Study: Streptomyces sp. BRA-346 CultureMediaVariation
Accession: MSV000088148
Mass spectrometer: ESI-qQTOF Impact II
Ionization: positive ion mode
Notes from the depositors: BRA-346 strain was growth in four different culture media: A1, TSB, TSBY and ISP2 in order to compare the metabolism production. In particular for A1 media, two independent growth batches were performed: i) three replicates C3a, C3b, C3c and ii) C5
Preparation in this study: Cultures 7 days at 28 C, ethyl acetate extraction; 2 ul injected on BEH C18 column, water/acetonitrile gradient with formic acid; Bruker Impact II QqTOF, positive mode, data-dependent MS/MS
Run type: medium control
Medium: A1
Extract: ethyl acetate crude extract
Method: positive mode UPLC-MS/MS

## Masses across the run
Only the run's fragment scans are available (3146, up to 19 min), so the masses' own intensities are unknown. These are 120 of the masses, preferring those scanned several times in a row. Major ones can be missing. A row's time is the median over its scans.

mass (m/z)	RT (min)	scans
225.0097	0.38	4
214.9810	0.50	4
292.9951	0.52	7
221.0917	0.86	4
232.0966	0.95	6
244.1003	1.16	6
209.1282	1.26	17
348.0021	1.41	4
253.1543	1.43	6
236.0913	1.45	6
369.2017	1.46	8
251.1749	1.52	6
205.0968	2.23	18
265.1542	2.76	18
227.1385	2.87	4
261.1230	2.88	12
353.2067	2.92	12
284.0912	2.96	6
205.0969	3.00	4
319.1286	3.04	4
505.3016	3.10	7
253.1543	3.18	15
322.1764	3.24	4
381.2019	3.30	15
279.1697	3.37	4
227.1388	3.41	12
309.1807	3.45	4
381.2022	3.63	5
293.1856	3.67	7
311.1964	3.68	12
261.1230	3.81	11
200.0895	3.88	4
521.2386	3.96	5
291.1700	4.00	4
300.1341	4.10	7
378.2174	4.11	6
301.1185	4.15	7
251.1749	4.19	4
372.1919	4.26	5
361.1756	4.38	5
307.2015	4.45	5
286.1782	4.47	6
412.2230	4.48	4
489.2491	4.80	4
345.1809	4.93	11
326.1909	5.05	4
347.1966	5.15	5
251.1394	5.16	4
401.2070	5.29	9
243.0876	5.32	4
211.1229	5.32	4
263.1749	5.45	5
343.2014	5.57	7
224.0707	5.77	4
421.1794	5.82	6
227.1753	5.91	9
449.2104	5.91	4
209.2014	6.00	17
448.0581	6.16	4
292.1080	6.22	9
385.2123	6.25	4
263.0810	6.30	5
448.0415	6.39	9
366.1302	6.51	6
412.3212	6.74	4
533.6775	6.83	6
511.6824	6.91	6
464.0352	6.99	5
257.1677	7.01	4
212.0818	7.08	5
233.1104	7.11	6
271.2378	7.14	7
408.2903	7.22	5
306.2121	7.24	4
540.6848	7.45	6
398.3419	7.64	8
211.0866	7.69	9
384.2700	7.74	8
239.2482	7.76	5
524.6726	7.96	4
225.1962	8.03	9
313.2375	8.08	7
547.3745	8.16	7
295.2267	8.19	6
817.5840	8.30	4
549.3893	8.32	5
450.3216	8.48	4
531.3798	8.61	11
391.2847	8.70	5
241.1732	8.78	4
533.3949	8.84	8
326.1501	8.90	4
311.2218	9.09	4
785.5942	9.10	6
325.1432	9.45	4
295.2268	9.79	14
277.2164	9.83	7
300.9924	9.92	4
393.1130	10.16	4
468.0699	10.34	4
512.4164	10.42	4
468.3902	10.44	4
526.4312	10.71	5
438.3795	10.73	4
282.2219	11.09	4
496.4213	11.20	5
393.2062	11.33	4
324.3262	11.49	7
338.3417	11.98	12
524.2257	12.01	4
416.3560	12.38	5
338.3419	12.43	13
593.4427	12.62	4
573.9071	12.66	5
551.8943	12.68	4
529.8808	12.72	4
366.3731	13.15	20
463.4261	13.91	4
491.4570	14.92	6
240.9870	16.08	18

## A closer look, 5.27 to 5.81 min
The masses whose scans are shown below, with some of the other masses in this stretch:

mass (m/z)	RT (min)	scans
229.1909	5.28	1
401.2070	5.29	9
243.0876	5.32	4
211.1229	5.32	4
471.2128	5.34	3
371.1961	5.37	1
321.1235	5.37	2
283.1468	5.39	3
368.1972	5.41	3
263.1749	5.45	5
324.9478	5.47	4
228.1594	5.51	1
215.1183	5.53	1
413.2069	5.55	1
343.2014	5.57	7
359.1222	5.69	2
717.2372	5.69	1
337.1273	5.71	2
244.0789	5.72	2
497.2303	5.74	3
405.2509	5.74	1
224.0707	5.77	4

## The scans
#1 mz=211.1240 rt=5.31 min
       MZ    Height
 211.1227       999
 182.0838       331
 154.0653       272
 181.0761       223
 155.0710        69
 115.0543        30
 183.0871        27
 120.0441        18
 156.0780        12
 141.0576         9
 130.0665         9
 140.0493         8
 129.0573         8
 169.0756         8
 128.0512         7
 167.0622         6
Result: [M+H]+ of C14H14N2; best candidate, uncertain: 1-propyl-9H-pyrido[3,4-b]indole, CCCc1nccc2c1[nH]c1ccccc12.
Annotated peaks:
m/z 115.0543 C9H7+ (C5H8N2 lost)
m/z 154.0653 C11H8N+ (C3H7N lost)
m/z 181.0761 C12H9N2+ (C2H6 lost)
m/z 182.0838 C12H10N2+•
m/z 211.1227 precursor
Chance of each structure for C14H14N2 [M+H]+:
1-propyl-9H-pyrido[3,4-b]indole, CCCc1nccc2c1[nH]c1ccccc12, p=67%
something else, p=33%

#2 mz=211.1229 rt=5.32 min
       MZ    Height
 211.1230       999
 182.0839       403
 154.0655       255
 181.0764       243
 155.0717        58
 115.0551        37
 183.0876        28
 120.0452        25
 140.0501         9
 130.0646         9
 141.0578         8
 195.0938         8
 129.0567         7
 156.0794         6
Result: [M+H]+ of C14H14N2; best candidate, uncertain: 1-propyl-9H-pyrido[3,4-b]indole, CCCc1nccc2c1[nH]c1ccccc12.
Annotated peaks:
m/z 115.0551 C9H7+ (C5H8N2 lost)
m/z 154.0655 C11H8N+ (C3H7N lost)
m/z 181.0764 C12H9N2+ (C2H6 lost)
m/z 182.0839 C12H10N2+•
m/z 211.1230 precursor
Chance of each structure for C14H14N2 [M+H]+:
1-propyl-9H-pyrido[3,4-b]indole, CCCc1nccc2c1[nH]c1ccccc12, p=67%
something else, p=33%

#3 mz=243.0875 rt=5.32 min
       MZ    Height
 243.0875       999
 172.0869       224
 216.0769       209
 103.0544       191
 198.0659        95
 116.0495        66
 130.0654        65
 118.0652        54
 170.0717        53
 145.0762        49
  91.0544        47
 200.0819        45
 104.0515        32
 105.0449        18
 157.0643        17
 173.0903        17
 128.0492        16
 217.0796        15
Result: Putatively lumichrome (C12H10N4O2, [M+H]+): Cc1cc2nc3[nH]c(=O)[nH]c(=O)c3nc2cc1C.
Annotated peaks:
m/z 91.0544 C7H7+ (C5H4N4O2 lost)
m/z 103.0544 C8H7+ (C4H4N4O2 lost)
m/z 116.0495 C8H6N+ (C4H5N3O2 lost)
m/z 118.0652 C8H8N+ (C4H3N3O2 lost)
m/z 130.0654 C9H8N+ (C3H3N3O2 lost)
m/z 145.0762 C9H9N2+ (C3H2N2O2 lost)
m/z 170.0717 C10H8N3+ (C2H3NO2 lost)
m/z 172.0869 C10H10N3+ (C2HNO2 lost)
m/z 198.0659 C11H8N3O+ (CH3NO lost)
m/z 200.0819 C11H10N3O+ (HNCO lost)
m/z 216.0769 C11H10N3O2+ (HCN lost)
m/z 243.0875 precursor

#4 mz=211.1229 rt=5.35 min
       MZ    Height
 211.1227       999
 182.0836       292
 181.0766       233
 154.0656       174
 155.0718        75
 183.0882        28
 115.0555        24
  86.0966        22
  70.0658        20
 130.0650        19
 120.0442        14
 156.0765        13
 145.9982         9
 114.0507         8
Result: [M+H]+ of C14H14N2; best candidate, uncertain: 1-propyl-9H-pyrido[3,4-b]indole, CCCc1nccc2c1[nH]c1ccccc12.
Annotated peaks:
m/z 70.0658 C4H8N+ (C10H7N lost)
m/z 115.0555 C9H7+ (C5H8N2 lost)
m/z 130.0650 C9H8N+ (C5H7N lost)
m/z 154.0656 C11H8N+ (C3H7N lost)
m/z 181.0766 C12H9N2+ (C2H6 lost)
m/z 182.0836 C12H10N2+•
m/z 211.1227 precursor
Chance of each structure for C14H14N2 [M+H]+:
1-propyl-9H-pyrido[3,4-b]indole, CCCc1nccc2c1[nH]c1ccccc12, p=67%
something else, p=33%

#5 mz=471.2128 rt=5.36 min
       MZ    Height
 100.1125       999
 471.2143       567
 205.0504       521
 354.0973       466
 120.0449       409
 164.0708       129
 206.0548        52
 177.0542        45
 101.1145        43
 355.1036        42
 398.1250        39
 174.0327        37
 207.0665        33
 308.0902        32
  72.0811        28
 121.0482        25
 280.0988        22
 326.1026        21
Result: Ranked ion formulas (unconfirmed): C25H31N2O7+ 0.61. The first would be C25H30N2O7 as [M+H]+. If C25H31N2O7+: peaks explained: 354.0973 C19H16NO6+, 205.0504 C11H9O4+, 177.0542 C10H9O3+, 164.0708 C9H10NO2+, 120.0449 C7H6NO+, 100.1125 C6H14N+.

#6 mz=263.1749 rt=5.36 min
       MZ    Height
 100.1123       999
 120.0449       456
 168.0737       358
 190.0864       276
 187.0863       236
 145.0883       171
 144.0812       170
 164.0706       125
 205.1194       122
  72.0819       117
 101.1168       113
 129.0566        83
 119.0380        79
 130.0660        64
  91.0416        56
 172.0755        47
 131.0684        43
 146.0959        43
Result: Ion formula C15H23N2O2+; adduct and structure open.
Annotated peaks:
m/z 72.0819 C4H10N+ (C11H13NO2 lost)
m/z 100.1123 C6H14N+ (C9H9NO2 lost)
m/z 120.0449 C7H6NO+ (C8H17NO lost)
m/z 130.0660 C9H8N+ (C6H15NO2 lost)
m/z 144.0812 C10H10N+ (C5H13NO2 lost)
m/z 145.0883 C10H11N+•
m/z 164.0706 C9H10NO2+ (C6H13N lost)
m/z 190.0864 C11H12NO2+ (C4H11N lost)

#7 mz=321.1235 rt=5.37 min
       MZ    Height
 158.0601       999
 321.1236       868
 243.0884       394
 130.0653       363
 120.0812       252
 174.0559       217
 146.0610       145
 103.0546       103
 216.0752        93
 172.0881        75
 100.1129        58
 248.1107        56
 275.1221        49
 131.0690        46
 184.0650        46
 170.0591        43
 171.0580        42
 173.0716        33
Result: [M+H]+ of C19H16N2O3; best candidate, uncertain: 3-phenyl-2-(quinoline-3-carbonylamino)propanoic acid, O=C(NC(Cc1ccccc1)C(=O)O)c1cnc2ccccc2c1.
Annotated peaks:
m/z 103.0546 C8H7+
m/z 120.0812 C8H10N+
m/z 130.0653 C9H8N+ (C10H9NO3 lost)
m/z 146.0610 C9H8NO+ (C10H9NO2 lost)
m/z 158.0601 C10H8NO+ (C9H9NO2 lost)
m/z 174.0559 C10H8NO2+ (C9H9NO lost)
m/z 321.1236 precursor
Chance of each structure for C19H16N2O3 [M+H]+:
3-phenyl-2-(quinoline-3-carbonylamino)propanoic acid, O=C(NC(Cc1ccccc1)C(=O)O)c1cnc2ccccc2c1, p=54%
2-[benzyl(quinoline-6-carbonyl)amino]acetic acid, O=C(O)CN(Cc1ccccc1)C(=O)c1ccc2ncccc2c1, p=4%
something else, p=42%

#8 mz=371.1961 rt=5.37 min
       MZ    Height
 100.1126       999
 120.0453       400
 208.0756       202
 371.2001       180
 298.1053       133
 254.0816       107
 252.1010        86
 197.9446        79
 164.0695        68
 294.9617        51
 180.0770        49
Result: Likely formula C21H26N2O4 ([M+H]+, ion C21H27N2O4+). Class: Benzene and substituted derivatives.
Annotated peaks:
m/z 100.1126 C6H14N+
m/z 120.0453 C7H6NO+
m/z 208.0756 C14H10NO+ (C7H17NO3 lost)
m/z 254.0816 C15H12NO3+ (C6H15NO lost)
m/z 371.2001 precursor
Chance of each structure for C21H26N2O4 [M+H]+:
CCN(CC)CCOC(=O)c1ccc(NC(=O)C(O)c2ccccc2)cc1 (in silico), p=18%
something else, p=82%

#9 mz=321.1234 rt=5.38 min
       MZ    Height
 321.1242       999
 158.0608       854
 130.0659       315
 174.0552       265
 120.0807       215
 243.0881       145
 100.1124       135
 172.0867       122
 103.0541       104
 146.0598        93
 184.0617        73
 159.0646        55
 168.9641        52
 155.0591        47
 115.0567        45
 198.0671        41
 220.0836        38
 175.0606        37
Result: [M+H]+ of C19H16N2O3; best candidate, uncertain: 3-phenyl-2-(quinoline-3-carbonylamino)propanoic acid, O=C(NC(Cc1ccccc1)C(=O)O)c1cnc2ccccc2c1. Class: Carboxylic acids and derivatives.
Annotated peaks:
m/z 103.0541 C8H7+
m/z 120.0807 C8H10N+
m/z 130.0659 C9H8N+ (C10H9NO3 lost)
m/z 146.0598 C9H8NO+ (C10H9NO2 lost)
m/z 158.0608 C10H8NO+ (C9H9NO2 lost)
m/z 174.0552 C10H8NO2+ (C9H9NO lost)
m/z 321.1242 precursor
Chance of each structure for C19H16N2O3 [M+H]+:
3-phenyl-2-(quinoline-3-carbonylamino)propanoic acid, O=C(NC(Cc1ccccc1)C(=O)O)c1cnc2ccccc2c1, p=54%
2-[benzyl(quinoline-6-carbonyl)amino]acetic acid, O=C(O)CN(Cc1ccccc1)C(=O)c1ccc2ncccc2c1, p=4%
something else, p=42%

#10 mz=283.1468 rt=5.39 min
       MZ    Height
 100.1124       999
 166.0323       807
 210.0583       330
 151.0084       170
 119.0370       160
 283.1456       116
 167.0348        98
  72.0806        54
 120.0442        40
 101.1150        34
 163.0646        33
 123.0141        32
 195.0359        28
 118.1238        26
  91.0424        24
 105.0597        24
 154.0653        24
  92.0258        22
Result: Likely formula C14H22N2O2S ([M+H]+, ion C14H23N2O2S+). Class: Benzene and substituted derivatives.
Annotated peaks:
m/z 72.0806 C4H10N+
m/z 100.1124 C6H14N+ (C8H9NO2S lost)
m/z 119.0370 C7H5NO+•
m/z 151.0084 C7H5NOS+•
m/z 166.0323 C8H8NOS+ (C6H15NO lost)
m/z 210.0583 C10H12NO2S+ (C4H11N lost)
m/z 283.1456 precursor
Chance of each structure for C14H22N2O2S [M+H]+:
CCN(CC)CCOC(=O)c1ccc(NSC)cc1 (in silico), p=21%
2-(diethylamino)ethyl 4-amino-3-methylsulfanylbenzoate, CCN(CC)CCOC(=O)c1ccc(N)c(SC)c1, p=4%
something else, p=75%

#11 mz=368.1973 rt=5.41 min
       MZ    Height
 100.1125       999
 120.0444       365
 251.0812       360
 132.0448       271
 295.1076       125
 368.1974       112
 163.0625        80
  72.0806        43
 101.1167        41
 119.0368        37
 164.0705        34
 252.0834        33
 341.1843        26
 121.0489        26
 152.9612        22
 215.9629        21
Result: Ion formula C21H26N3O3+; adduct and structure open. Class: Benzene and substituted derivatives.
Annotated peaks:
m/z 72.0806 C4H10N+
m/z 100.1125 C6H14N+
m/z 120.0444 C7H6NO+
m/z 132.0448 C8H6NO+
m/z 251.0812 C15H11N2O2+ (C6H15NO lost)
m/z 295.1076 C17H15N2O3+ (C4H11N lost)
m/z 368.1974 precursor

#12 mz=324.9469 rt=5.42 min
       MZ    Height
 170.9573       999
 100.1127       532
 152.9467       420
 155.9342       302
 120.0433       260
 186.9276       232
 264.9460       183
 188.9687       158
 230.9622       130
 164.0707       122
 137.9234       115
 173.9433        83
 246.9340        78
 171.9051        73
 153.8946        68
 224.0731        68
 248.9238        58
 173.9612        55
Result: Reads as inorganic or metal-containing ion.

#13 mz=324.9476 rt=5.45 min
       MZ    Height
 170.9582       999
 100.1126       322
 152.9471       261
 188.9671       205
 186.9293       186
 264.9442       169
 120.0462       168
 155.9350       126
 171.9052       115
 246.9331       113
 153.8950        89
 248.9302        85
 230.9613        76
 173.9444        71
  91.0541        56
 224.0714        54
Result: Reads as inorganic or metal-containing ion.

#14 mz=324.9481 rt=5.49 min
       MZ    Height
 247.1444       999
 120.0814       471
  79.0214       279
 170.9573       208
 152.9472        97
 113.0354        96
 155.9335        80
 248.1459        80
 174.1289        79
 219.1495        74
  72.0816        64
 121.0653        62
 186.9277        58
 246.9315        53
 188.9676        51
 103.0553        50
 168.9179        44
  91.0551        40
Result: Reads as inorganic or metal-containing ion. This scan alone may not settle the call.

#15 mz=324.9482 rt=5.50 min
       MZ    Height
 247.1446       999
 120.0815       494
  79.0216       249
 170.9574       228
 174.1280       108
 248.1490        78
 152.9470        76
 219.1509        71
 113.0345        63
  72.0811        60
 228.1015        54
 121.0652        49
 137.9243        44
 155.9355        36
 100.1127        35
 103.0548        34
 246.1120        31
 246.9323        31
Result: Reads as inorganic or metal-containing ion. This scan alone may not settle the call.

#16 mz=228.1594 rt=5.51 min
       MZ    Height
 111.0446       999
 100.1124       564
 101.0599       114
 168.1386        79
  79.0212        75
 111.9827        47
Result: Likely formula C12H21NO3 ([M+H]+, ion C12H22NO3+).
Annotated peaks:
m/z 100.1124 C6H14N+ (C6H8O3 lost)
m/z 101.0599 C5H9O2+ (C7H13NO lost)
m/z 111.0446 C6H7O2+ (C6H15NO lost)
m/z 168.1386 C10H18NO+ (C2H4O2 lost)
Chance of each structure for C12H21NO3 [M+H]+:
C=CCCCCNC(=O)CCCCC(=O)O (in silico), p=9%
6-(cyclohexylamino)-6-oxohexanoic acid, O=C(O)CCCCC(=O)NC1CCCCC1, p=6%
something else, p=85%

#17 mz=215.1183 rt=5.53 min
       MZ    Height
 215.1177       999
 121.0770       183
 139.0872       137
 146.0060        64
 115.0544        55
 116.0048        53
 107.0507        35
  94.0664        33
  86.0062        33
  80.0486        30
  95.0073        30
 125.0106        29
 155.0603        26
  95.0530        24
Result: Ion formula probably C13H15N2O+.
Annotated peaks:
m/z 94.0664 C6H8N+ (C7H7NO lost)
m/z 115.0544 C9H7+ (C4H8N2O lost)
m/z 121.0770 C7H9N2+ (C6H6O lost)
m/z 139.0872 C7H11N2O+ (C6H4 lost)
m/z 155.0603 C10H7N2+ (C3H8O lost)
m/z 215.1177 precursor
Chance of each structure for C13H14N2O [M+H]+:
4-[(5,6-dimethylpyrazin-2-yl)methyl]phenol, Cc1ncc(Cc2ccc(O)cc2)nc1C, p=17%
something else, p=83%

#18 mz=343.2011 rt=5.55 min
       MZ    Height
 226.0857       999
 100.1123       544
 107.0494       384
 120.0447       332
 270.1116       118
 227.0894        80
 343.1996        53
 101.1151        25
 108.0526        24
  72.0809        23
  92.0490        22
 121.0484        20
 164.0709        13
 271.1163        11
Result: Likely formula C20H26N2O3 ([M+H]+, ion C20H27N2O3+). Class: Benzene and substituted derivatives.
Annotated peaks:
m/z 100.1123 C6H14N+
m/z 107.0494 C7H7O+
m/z 120.0447 C7H6NO+
m/z 343.1996 precursor

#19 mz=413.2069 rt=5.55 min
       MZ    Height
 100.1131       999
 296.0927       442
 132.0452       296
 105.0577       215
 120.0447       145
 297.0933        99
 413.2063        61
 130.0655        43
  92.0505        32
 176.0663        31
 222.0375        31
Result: Likely formula C23H28N2O5 ([M+H]+, ion C23H29N2O5+).
Annotated peaks:
m/z 100.1131 C6H14N+
m/z 105.0577 C7H7N+•
m/z 120.0447 C7H6NO+
m/z 130.0655 C9H8N+
m/z 132.0452 C8H6NO+
m/z 296.0927 C17H14NO4+ (C6H15NO lost)
m/z 413.2063 precursor
Chance of each structure for C23H28N2O5 [M+H]+:
CCN(CC)CCOC(=O)c1ccc(NCCC(=O)c2ccc3c(c2)OCO3)cc1, p=49%
something else, p=51%

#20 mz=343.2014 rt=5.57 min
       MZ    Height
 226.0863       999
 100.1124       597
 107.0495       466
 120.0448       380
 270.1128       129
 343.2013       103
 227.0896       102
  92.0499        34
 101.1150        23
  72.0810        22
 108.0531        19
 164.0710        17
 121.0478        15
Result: Likely formula C20H26N2O3 ([M+H]+, ion C20H27N2O3+). Class: Benzene and substituted derivatives.
Annotated peaks:
m/z 100.1124 C6H14N+
m/z 107.0495 C7H7O+
m/z 120.0448 C7H6NO+
m/z 226.0863 C14H12NO2+ (C6H15NO lost)
m/z 270.1128 C16H16NO3+ (C4H11N lost)
m/z 343.2013 precursor

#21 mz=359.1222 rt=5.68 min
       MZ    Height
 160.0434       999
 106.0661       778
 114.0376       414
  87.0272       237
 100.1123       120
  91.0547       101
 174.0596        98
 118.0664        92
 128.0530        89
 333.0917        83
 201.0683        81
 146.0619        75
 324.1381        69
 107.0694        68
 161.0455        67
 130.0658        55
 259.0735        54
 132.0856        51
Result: Fragments with one fitting formula: 130.0658 C9H8N+, 118.0664 C8H8N+, 106.0661 C7H8N+, 100.1123 C6H14N+, 91.0547 C7H7+.

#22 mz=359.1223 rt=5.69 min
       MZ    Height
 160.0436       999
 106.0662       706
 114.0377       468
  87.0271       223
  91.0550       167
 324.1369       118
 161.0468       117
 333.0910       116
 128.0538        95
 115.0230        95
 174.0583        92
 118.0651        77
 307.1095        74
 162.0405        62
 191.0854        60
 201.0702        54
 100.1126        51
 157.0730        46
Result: Fragments with one fitting formula: 118.0651 C8H8N+, 106.0662 C7H8N+, 100.1126 C6H14N+, 91.0550 C7H7+. Possible markers: 91.0550 (benzyl or tropylium).

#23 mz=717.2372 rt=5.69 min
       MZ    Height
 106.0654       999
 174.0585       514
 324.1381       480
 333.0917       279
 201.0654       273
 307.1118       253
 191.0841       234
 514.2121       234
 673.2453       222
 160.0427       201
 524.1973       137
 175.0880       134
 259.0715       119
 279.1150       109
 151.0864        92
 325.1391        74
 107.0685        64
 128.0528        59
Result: Tentatively CC1(C)SC(CN(C(=O)O)C(=O)C(NC(=O)C(NC(=O)C(N)c2ccccc2)C2NC(C(=O)O)C(C)(C)S2)c2ccccc2)NC1C(=O)O or a related isomer (C32H40N6O9S2, [M+H]+). Class: Carboxylic acids and derivatives.
Annotated peaks:
m/z 106.0654 C7H8N+
m/z 128.0528 C6H10NS+
m/z 151.0864 C8H11N2O+
m/z 160.0427 C6H10NO2S+
m/z 174.0585 C7H12NO2S+
m/z 175.0880 C10H11N2O+
m/z 279.1150 C17H15N2O2+
Chance of each structure for C32H40N6O9S2 [M+H]+:
CC1(C)SC(CN(C(=O)O)C(=O)C(NC(=O)C(NC(=O)C(N)c2ccccc2)C2NC(C(=O)O)C(C)(C)S2)c2ccccc2)NC1C(=O)O, p=40%
CC1(C)SC(C(NC(=O)C(NC(=O)C(NC(=O)C(N)c2ccccc2)C2NC(C(=O)O)C(C)(C)S2)c2ccccc2)C(=O)O)NC1C(=O)O, p=16%
something else, p=44%

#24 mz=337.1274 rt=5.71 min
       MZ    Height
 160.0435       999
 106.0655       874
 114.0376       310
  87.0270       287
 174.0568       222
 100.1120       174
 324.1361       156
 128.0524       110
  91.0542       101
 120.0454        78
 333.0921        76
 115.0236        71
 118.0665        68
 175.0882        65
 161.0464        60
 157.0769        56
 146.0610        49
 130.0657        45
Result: Fragments with one fitting formula: 157.0769 C10H9N2+, 106.0655 C7H8N+, 100.1120 C6H14N+, 91.0542 C7H7+.

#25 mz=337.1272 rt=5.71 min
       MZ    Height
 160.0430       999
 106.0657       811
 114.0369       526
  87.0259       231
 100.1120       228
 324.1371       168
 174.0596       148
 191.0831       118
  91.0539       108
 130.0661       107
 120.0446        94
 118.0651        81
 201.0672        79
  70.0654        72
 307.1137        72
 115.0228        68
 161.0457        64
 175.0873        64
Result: Fragments with one fitting formula: 130.0661 C9H8N+, 118.0651 C8H8N+, 106.0657 C7H8N+, 100.1120 C6H14N+, 91.0539 C7H7+, 70.0654 C4H8N+.

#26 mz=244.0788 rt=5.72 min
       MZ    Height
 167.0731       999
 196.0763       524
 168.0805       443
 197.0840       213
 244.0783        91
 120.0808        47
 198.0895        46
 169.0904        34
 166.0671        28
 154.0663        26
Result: Likely formula C14H13NOS ([M+H]+, ion C14H14NOS+).
Annotated peaks:
m/z 120.0808 C8H10N+ (C6H4OS lost)
m/z 167.0731 C12H9N+•
m/z 168.0805 C12H10N+ (C2H4OS lost)
m/z 196.0763 C13H10NO+ (CH4S lost)
m/z 197.0840 C13H11NO+•
m/z 244.0783 precursor

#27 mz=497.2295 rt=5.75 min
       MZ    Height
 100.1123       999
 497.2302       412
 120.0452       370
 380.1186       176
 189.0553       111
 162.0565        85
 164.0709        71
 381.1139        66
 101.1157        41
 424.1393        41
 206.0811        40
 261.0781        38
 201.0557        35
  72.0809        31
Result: Fragments with one fitting formula: 100.1123 C6H14N+. Ranked ion formulas (unconfirmed): C27H33N2O7+ 0.25.

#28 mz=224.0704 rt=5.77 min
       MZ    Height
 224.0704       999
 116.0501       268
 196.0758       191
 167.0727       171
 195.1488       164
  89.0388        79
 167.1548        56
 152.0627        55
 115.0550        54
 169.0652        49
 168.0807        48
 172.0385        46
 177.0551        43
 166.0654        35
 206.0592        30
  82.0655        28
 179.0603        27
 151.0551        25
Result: Ion formula C14H10NO2+; adduct and structure open.
Annotated peaks:
m/z 89.0388 C7H5+ (C7H5NO2 lost)
m/z 115.0550 C9H7+ (C5H3NO2 lost)
m/z 116.0501 C8H6N+ (C6H4O2 lost)
m/z 151.0551 C12H7+ (C2H3NO2 lost)
m/z 152.0627 C12H8+•
m/z 166.0654 C12H8N+ (C2H2O2 lost)
m/z 167.0727 C12H9N+•
m/z 168.0807 C12H10N+ (C2O2 lost)
m/z 169.0652 C12H9O+ (C2HNO lost)
m/z 196.0758 C13H10NO+ (CO lost)
m/z 224.0704 precursor

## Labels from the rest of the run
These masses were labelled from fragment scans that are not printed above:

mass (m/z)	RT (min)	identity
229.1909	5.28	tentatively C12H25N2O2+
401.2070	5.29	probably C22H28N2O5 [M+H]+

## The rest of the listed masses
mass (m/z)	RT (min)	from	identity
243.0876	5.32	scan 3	putatively lumichrome, C12H10N4O2 [M+H]+
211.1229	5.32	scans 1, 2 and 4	tentatively 1-propyl-9H-pyrido[3,4-b]indole, C14H14N2 [M+H]+
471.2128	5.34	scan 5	unlabelled
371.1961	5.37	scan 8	probably C21H26N2O4 [M+H]+
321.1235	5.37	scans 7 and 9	tentatively 3-phenyl-2-(quinoline-3-carbonylamino)propanoic acid, C19H16N2O3 [M+H]+
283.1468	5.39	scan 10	probably C14H22N2O2S [M+H]+
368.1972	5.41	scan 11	C21H26N3O3+
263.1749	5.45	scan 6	C15H23N2O2+
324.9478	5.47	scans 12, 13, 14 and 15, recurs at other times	probably an inorganic or metal-containing ion (perhaps background, or a peak's tail)
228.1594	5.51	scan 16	probably C12H21NO3 [M+H]+
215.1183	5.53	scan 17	tentatively C13H15N2O+
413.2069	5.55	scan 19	probably C23H28N2O5 [M+H]+
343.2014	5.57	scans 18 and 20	probably C20H26N2O3 [M+H]+
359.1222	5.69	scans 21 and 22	unlabelled
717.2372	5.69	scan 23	tentatively CC1(C)SC(CN(C(=O)O)C(=O)C(NC(=O)C(NC(=O)C(N)c2ccccc2)C2NC(C(=O)O)C(C)(C)S2)c2ccccc2)NC1C(=O)O or an isomer, C32H40N6O9S2 [M+H]+
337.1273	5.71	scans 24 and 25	unlabelled
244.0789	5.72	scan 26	probably C14H13NOS [M+H]+
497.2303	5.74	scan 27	unlabelled
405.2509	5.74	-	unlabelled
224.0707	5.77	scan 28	C14H10NO2+